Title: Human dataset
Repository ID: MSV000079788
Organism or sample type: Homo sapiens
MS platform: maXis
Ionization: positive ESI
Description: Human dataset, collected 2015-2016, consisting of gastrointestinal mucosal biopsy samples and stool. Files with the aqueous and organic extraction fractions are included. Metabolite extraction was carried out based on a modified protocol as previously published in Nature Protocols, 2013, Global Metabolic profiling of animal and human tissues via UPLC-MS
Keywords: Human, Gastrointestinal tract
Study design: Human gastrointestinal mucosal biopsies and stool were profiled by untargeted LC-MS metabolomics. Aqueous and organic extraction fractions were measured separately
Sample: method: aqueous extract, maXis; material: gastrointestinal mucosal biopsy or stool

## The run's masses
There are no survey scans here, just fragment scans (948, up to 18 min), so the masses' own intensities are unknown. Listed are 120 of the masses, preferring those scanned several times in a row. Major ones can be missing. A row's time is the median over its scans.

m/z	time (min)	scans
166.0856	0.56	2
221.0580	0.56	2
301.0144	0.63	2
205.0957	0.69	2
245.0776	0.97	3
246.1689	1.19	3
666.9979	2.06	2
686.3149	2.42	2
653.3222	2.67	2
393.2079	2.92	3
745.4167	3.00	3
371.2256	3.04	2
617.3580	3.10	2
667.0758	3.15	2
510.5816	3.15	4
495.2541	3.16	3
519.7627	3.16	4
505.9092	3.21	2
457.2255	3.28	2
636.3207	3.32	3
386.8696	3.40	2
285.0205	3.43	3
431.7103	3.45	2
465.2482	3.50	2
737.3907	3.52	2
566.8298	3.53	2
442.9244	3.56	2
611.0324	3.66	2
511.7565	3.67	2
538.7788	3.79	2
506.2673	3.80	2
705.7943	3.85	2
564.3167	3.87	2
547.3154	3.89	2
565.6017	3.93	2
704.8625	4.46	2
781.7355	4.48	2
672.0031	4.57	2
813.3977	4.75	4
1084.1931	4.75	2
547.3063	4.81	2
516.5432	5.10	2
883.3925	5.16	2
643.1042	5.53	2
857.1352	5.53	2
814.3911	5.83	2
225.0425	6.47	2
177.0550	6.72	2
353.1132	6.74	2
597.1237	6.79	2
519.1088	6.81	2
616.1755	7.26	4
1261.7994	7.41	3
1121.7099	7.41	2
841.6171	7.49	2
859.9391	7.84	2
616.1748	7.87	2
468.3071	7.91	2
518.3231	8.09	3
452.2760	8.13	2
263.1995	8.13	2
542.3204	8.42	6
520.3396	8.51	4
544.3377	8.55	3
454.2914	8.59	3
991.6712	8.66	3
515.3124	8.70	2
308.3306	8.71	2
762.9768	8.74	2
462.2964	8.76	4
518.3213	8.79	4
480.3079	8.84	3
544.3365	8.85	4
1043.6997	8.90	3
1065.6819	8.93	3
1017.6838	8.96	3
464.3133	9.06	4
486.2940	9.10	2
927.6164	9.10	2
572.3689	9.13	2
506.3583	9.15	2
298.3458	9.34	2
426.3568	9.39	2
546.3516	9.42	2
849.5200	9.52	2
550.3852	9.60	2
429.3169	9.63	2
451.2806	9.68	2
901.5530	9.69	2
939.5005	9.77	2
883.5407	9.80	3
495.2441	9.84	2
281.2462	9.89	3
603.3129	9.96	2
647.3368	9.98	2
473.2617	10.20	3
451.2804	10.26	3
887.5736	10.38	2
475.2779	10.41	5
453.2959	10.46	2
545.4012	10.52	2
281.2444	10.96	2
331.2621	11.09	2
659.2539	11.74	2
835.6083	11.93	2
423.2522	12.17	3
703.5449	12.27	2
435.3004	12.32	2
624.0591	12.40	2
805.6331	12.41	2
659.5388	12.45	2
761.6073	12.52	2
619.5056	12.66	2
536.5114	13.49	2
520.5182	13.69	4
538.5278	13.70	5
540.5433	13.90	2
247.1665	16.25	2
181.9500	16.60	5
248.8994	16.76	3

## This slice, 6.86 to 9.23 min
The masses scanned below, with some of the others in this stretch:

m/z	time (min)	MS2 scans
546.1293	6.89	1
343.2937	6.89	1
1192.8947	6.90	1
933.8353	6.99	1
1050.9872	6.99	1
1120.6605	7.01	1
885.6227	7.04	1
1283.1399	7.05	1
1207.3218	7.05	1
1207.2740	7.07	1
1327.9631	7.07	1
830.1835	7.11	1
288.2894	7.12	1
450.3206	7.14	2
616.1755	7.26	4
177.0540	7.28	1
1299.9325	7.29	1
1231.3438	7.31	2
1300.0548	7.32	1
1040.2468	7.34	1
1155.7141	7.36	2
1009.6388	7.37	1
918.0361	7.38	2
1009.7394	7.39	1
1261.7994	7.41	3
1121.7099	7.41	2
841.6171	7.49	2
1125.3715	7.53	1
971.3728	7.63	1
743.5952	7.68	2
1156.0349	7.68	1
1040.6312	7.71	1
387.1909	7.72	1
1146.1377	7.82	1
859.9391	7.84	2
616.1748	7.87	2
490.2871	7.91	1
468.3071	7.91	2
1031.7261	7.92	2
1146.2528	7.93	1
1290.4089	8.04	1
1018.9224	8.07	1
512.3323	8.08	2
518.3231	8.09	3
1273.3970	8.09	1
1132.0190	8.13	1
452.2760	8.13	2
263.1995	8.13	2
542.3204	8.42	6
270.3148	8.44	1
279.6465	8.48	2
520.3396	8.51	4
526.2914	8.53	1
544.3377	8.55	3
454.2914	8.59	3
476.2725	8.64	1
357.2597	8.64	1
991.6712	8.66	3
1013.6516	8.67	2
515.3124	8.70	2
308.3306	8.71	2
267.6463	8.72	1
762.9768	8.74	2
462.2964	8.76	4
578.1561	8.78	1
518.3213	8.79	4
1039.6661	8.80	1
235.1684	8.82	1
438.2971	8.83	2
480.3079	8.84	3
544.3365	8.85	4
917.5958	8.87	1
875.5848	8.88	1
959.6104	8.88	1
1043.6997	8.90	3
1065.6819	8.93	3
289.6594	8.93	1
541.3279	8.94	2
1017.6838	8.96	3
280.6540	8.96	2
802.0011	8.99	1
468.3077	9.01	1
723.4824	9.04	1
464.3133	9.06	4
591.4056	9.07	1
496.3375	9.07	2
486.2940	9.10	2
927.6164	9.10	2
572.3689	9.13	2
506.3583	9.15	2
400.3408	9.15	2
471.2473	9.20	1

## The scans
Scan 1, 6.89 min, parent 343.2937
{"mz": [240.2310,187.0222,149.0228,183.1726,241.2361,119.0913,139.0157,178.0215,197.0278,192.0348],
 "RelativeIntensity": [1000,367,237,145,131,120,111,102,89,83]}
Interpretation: Ion formula probably C19H39N2O3+. Class: Carboxylic acids and derivatives.
Annotated peaks:
  183.1726: C12H23O+
  240.2310: C15H30NO+

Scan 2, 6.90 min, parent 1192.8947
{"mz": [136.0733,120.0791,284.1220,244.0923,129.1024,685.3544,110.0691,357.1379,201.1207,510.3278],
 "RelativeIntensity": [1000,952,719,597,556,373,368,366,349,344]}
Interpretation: Formula: undetermined. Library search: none.

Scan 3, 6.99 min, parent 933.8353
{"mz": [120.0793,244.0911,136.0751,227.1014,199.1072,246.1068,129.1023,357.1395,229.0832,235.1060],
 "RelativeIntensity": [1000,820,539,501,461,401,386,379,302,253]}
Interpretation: Formula: undetermined. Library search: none.

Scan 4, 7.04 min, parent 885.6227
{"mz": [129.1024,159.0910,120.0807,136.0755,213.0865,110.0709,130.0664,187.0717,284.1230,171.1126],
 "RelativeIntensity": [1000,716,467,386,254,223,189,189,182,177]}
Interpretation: Formula: undetermined. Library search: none.

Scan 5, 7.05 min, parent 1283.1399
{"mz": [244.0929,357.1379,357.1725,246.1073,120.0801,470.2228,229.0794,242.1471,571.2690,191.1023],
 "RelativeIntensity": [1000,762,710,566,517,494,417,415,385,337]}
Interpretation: Formula: undetermined. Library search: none.

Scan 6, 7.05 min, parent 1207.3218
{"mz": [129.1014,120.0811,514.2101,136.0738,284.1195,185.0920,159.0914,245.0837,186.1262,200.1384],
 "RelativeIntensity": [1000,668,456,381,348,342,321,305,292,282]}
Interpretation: Formula: undetermined. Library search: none.

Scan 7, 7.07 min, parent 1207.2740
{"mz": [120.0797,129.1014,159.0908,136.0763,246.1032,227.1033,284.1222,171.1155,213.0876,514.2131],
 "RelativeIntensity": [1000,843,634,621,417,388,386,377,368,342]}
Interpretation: Small ions: 136.0763 C8H10NO+. Formula: undetermined. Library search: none.

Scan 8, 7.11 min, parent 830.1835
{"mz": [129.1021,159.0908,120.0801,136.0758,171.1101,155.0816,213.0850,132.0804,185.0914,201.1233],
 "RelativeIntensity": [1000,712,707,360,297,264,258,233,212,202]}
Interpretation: Small ions: 132.0804 C9H10N+. Formula: undetermined. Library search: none.

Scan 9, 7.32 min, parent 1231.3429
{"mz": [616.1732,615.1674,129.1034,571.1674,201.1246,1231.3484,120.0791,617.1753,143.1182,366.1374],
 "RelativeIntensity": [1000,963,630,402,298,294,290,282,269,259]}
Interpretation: The ion at 616.1732 would be the monomer if this is a proton-bound dimer. Small ions: 143.1182 C7H15N2O+. Formula: undetermined. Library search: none.

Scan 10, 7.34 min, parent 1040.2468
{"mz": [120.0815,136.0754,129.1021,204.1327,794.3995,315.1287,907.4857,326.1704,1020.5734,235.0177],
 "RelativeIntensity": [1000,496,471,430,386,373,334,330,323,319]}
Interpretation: Formula: undetermined. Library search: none.

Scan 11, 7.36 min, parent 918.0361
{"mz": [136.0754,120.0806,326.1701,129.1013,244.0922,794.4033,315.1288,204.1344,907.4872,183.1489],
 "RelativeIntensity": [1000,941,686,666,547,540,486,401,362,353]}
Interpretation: Formula: undetermined. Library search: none.

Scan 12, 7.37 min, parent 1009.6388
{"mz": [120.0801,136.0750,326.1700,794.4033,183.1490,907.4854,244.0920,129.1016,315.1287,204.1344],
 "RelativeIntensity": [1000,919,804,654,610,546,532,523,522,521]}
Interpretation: Formula: undetermined. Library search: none.

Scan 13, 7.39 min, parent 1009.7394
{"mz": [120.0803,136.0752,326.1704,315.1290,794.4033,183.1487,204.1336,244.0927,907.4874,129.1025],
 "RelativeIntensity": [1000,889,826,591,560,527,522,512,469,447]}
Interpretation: Formula: undetermined. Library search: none.

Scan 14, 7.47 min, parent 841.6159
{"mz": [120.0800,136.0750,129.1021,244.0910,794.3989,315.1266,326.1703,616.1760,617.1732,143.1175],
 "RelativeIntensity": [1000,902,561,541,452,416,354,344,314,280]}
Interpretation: Formula: undetermined. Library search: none.

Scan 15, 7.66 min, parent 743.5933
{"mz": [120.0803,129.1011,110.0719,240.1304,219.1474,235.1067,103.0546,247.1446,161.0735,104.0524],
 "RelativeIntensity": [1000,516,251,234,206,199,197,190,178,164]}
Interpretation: Small ions: 103.0546 C8H7+. Formula: undetermined. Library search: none.

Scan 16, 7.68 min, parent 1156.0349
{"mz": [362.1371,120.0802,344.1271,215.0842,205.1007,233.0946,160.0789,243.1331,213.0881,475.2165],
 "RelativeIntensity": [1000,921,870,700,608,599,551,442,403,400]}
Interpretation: Formula: undetermined. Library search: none.

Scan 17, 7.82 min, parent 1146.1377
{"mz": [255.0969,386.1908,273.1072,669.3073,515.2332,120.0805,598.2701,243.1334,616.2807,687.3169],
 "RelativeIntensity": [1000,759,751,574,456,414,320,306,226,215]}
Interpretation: Formula: undetermined. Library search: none.

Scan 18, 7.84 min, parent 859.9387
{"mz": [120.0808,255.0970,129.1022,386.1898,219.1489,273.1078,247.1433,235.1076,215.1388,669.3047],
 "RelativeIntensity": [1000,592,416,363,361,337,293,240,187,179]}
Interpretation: Formula: undetermined. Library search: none.

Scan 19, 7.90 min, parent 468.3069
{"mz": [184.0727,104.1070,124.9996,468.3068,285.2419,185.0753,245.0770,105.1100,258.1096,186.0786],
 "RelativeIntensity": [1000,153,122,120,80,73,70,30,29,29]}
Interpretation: Level 3: LPC 14:0 | C22H46NO7P | [M+H]+.
Annotated peaks:
  104.1070: C5H14NO+
  124.9996: C2H6O4P+
  184.0727: C5H15NO4P+
  245.0770: C7H18O7P+
  285.2419: C17H33O3+
  468.3068: precursor

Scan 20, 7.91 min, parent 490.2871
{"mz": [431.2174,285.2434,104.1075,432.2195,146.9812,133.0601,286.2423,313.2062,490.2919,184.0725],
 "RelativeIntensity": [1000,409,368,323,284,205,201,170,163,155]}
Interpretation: Elutes with scan 19, and together they fit one molecule, C22H46NO7P, as [M+H]+ there and [M+Na]+ here. Likely the lipid LPC 14:0 (C22H46NO7P, [M+Na]+).
Annotated peaks:
  104.1075: C5H14NO+
  146.9812: C2H5NaO4P+
  431.2174: C19H37NaO7P+
  490.2919: precursor

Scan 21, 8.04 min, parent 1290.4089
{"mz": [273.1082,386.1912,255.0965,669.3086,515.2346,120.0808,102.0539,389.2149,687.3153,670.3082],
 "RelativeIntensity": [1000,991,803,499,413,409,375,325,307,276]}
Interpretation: Small ions: 102.0539 C4H8NO2+. Formula: undetermined. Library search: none.

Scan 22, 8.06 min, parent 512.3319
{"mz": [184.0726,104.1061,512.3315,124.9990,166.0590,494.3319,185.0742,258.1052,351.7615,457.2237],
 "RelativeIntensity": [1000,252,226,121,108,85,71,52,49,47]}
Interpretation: Ion C24H51NO8P+, likely [M+H]+ of C24H50NO8P; structure open. Class: Glycerophospholipids.
Annotated peaks:
  104.1061: C5H14NO+
  124.9990: C2H6O4P+
  184.0726: C5H15NO4P+
  512.3315: precursor

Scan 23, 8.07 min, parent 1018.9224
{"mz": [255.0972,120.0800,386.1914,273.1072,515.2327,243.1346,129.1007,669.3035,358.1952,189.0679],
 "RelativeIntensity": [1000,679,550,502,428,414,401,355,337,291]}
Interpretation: Formula: undetermined. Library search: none.

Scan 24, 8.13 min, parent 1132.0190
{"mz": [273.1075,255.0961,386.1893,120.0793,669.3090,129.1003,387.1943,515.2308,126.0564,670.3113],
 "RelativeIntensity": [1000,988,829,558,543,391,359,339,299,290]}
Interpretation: Formula: undetermined. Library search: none.

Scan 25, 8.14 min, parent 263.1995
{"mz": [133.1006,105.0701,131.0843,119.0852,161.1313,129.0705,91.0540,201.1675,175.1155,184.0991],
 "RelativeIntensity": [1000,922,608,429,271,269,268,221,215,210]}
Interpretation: Ion formula C17H27O2+; adduct and structure open.
Annotated peaks:
  91.0540: C7H7+
  105.0701: C8H9+
  119.0852: C9H11+
  129.0705: C10H9+
  131.0843: C10H11+
  133.1006: C10H13+
  161.1313: C12H17+

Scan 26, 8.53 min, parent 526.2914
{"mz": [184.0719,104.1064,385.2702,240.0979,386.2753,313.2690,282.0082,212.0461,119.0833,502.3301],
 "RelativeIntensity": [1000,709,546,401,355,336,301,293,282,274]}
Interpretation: Ion formula probably C27H45NO7P+. This scan alone may not settle the call.

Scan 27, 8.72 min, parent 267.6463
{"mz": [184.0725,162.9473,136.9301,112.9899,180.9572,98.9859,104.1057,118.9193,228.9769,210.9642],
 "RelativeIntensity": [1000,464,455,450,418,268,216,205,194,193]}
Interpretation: Reads as inorganic or metal-containing ion. This scan alone may not settle the call.

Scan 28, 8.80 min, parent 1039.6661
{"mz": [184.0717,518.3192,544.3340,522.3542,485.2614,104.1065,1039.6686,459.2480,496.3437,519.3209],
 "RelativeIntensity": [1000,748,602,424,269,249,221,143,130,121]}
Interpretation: A weak lead: LPC 18:2, C26H50NO7P, [2M+H]+. This ion alone may not settle the call.
Annotated peaks:
  104.1065: C5H14NO+
  184.0717: C5H15NO4P+
  1039.6686: precursor

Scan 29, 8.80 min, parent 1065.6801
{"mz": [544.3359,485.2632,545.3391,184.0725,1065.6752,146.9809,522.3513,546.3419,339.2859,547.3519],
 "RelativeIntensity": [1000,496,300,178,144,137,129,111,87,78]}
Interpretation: Ion formula C52H104N2NaO14P2+; adduct and structure open. Much of the strong signal is not assigned to this ion.

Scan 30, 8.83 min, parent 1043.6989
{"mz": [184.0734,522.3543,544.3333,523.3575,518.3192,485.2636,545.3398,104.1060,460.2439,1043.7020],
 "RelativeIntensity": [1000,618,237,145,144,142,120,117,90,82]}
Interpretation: A weak lead: PE O-21:1, C26H52NO7P, [2M+H]+. This ion alone may not settle the call.
Annotated peaks:
  104.1060: C5H14NO+
  184.0734: C5H15NO4P+
  1043.7020: precursor

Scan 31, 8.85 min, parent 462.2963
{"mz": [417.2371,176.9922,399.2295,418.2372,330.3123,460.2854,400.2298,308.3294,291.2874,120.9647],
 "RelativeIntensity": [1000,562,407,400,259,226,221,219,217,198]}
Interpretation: Ion formula probably C23H45NO6P+. This scan alone may not settle the call.
Annotated peaks:
  308.3294: C21H42N+
  399.2295: C21H36O5P+
  417.2371: C21H38O6P+
  418.2372: C20H37NO6P+

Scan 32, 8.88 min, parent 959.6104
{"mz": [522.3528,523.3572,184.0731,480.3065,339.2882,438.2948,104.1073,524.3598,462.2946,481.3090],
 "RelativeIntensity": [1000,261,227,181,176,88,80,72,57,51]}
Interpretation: Ion formula probably C46H93N2O14P2+. Much of the strong signal is not assigned to this ion.

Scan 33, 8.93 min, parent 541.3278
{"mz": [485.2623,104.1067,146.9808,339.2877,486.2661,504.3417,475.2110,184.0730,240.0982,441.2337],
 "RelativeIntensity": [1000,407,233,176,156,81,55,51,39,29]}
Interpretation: Mass differences fit C4H8 to 485.2623. Small ions: 104.1067 C5H14NO+. Formula: undetermined. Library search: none.

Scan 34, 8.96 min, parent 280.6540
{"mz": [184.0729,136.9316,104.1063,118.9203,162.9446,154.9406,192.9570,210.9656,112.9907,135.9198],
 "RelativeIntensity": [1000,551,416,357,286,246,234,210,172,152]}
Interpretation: Reads as inorganic or metal-containing ion.

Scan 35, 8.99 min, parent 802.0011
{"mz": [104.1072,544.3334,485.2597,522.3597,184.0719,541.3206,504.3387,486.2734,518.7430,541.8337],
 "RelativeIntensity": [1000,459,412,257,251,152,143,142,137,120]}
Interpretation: Small ions: 104.1072 C5H14NO+. Formula: undetermined. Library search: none.

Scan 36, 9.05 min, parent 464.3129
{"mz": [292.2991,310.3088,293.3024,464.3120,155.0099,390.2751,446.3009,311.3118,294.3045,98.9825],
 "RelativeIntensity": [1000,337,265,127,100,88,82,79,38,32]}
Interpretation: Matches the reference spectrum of LPE O-18:2: C23H46NO6P, ion [M+H]+. Compound class: ether lysophosphatidylethanolamine.
Annotated peaks:
  155.0099: C3H8O5P+
  292.2991: C20H38N+
  310.3088: C20H40NO+
  390.2751: C20H41NO4P+
  446.3009: C23H45NO5P+
  464.3120: precursor

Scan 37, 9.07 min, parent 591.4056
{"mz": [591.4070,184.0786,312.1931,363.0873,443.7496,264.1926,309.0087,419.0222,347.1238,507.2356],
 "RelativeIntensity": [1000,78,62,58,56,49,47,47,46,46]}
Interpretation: Ion formula probably C29H60NaO10+. This ion alone may not settle the call.

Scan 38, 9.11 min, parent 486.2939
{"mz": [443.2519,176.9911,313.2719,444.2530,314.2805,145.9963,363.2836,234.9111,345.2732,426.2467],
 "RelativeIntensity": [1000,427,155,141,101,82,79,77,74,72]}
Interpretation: Elutes with scan 36, and the two masses fit one molecule, C23H46NO6P, as [M+H]+ there and [M+Na]+ here. A weak lead: LPE O-18:2, C23H46NO6P, [M+Na]+.
Annotated peaks:
  145.9963: C2H6NNaO3P+
  176.9911: C3H7NaO5P+
  313.2719: C19H37O3+
  345.2732: C21H38NaO2+
  363.2836: C21H40NaO3+
  443.2519: C21H41NaO6P+

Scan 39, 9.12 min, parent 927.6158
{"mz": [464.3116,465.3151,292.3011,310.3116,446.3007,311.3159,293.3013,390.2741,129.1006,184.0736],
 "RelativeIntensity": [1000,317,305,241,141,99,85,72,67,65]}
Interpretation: Comes out with scan 36, and together they fit one molecule, C23H46NO6P, as [M+H]+ there and [2M+H]+ here. A weak lead: LPE O-18:2, C23H46NO6P, [2M+H]+. This ion alone may not settle the call.
Annotated peaks:
  292.3011: C20H38N+
  310.3116: C20H40NO+
  390.2741: C20H41NO4P+

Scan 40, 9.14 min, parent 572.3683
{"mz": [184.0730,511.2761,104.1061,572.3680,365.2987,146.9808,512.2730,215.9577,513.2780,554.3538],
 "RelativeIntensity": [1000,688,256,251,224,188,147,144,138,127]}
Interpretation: Ion C30H55NO7P+, likely [M+H]+ of C30H54NO7P; structure open.

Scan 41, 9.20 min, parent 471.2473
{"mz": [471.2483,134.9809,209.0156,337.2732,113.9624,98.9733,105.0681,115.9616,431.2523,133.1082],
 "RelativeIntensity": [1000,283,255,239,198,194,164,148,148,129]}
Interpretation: Ion formula probably C22H41NaO7P+. This ion alone may not settle the call.

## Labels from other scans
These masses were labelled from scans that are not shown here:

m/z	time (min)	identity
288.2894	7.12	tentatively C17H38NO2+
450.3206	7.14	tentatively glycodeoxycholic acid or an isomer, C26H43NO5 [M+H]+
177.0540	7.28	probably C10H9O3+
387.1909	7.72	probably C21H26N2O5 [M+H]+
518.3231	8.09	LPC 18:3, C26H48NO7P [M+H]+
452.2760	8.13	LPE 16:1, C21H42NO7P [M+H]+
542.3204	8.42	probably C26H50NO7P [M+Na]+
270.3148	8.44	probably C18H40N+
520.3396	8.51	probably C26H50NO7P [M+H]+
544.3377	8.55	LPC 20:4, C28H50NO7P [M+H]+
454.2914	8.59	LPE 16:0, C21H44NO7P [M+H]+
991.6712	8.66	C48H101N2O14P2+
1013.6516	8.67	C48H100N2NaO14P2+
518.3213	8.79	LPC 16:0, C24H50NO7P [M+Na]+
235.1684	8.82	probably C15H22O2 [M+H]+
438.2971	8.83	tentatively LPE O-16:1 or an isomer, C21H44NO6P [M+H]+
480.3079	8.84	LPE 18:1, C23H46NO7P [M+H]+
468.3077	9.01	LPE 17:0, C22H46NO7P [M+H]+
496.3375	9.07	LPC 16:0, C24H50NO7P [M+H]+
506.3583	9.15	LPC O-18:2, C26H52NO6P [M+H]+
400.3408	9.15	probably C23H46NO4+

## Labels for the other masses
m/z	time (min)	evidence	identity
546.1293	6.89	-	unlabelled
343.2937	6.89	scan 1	tentatively C19H39N2O3+
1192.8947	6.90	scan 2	unlabelled
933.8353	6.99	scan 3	unlabelled
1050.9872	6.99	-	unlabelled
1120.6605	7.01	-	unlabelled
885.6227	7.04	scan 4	unlabelled
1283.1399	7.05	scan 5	unlabelled
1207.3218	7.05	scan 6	unlabelled
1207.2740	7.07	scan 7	unlabelled
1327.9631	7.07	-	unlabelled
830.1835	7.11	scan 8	unlabelled
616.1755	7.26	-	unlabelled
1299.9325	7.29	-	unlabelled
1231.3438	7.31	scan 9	unlabelled
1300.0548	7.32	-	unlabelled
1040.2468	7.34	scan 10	unlabelled
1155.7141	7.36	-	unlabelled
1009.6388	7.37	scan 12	unlabelled
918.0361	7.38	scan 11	unlabelled
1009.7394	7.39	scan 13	unlabelled
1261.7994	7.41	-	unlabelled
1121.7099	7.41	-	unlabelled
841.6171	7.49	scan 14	unlabelled
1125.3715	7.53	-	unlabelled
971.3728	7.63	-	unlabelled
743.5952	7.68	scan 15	unlabelled
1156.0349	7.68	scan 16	unlabelled
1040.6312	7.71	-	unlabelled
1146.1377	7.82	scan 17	unlabelled
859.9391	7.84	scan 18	unlabelled
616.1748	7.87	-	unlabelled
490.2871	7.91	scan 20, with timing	probably [M+Na]+ of the molecule that gives 468.3071 (LPC 14:0)
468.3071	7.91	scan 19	LPC 14:0, C22H46NO7P [M+H]+
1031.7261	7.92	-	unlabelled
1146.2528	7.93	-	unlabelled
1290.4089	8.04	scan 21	unlabelled
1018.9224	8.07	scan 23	unlabelled
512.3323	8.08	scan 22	probably C24H50NO8P [M+H]+
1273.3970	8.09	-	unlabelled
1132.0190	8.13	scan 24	unlabelled
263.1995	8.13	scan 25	C17H27O2+
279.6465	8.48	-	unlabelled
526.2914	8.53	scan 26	tentatively C27H45NO7P+
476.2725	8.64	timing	probably [M+Na]+ of the molecule that gives 454.2914 (LPE 16:0)
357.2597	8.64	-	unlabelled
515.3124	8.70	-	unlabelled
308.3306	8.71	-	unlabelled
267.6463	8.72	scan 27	probably an inorganic or metal-containing ion
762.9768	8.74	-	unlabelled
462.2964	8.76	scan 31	tentatively C23H45NO6P+
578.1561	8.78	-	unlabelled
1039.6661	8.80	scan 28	tentatively LPC 18:2, C26H50NO7P [2M+H]+
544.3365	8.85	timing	probably [M+Na]+ of the molecule that gives 1043.6997 (tentatively PE O-21:1)
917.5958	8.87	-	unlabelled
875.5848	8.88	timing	probably [2M+H]+ of the molecule that gives 438.2971 (tentatively LPE O-16:1 or an isomer)
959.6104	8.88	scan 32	tentatively C46H93N2O14P2+ (the spectrum may be mixed)
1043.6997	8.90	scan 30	tentatively PE O-21:1, C26H52NO7P [2M+H]+
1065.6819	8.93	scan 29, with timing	probably [2M+Na]+ of the molecule that gives 1043.6997 (tentatively PE O-21:1)
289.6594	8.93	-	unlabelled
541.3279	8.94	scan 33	unlabelled
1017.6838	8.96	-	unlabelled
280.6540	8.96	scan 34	probably an inorganic or metal-containing ion
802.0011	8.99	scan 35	unlabelled
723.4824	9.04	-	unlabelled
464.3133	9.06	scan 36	putatively LPE O-18:2, C23H46NO6P [M+H]+
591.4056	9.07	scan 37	tentatively C29H60NaO10+
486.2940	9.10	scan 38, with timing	probably [M+Na]+ of the molecule that gives 464.3133 (putatively LPE O-18:2)
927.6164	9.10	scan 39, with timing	probably [2M+H]+ of the molecule that gives 464.3133 (putatively LPE O-18:2)
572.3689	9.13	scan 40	probably C30H54NO7P [M+H]+
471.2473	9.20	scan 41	tentatively C22H41NaO7P+

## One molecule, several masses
- At 7.91 min, 2 masses probably come from one molecule, LPC 14:0 (C22H46NO7P): 468.3071 [M+H]+ and 490.2871 [M+Na]+.
- At 8.59 min, 2 masses probably come from one molecule, LPE 16:0 (C21H44NO7P): 454.2914 [M+H]+ and 476.2725 [M+Na]+.
- At 8.83 min, 2 masses probably come from one molecule, tentatively LPE O-16:1 or an isomer (C21H44NO6P): 438.2971 [M+H]+ and 875.5848 [2M+H]+.
- At 8.90 min, 3 masses probably come from one molecule, tentatively PE O-21:1 (C26H52NO7P): 1043.6997 [2M+H]+, 544.3365 [M+Na]+ and 1065.6819 [2M+Na]+.
- At 9.06 min, 3 masses probably come from one molecule, putatively LPE O-18:2 (C23H46NO6P): 464.3133 [M+H]+, 486.2940 [M+Na]+ and 927.6164 [2M+H]+.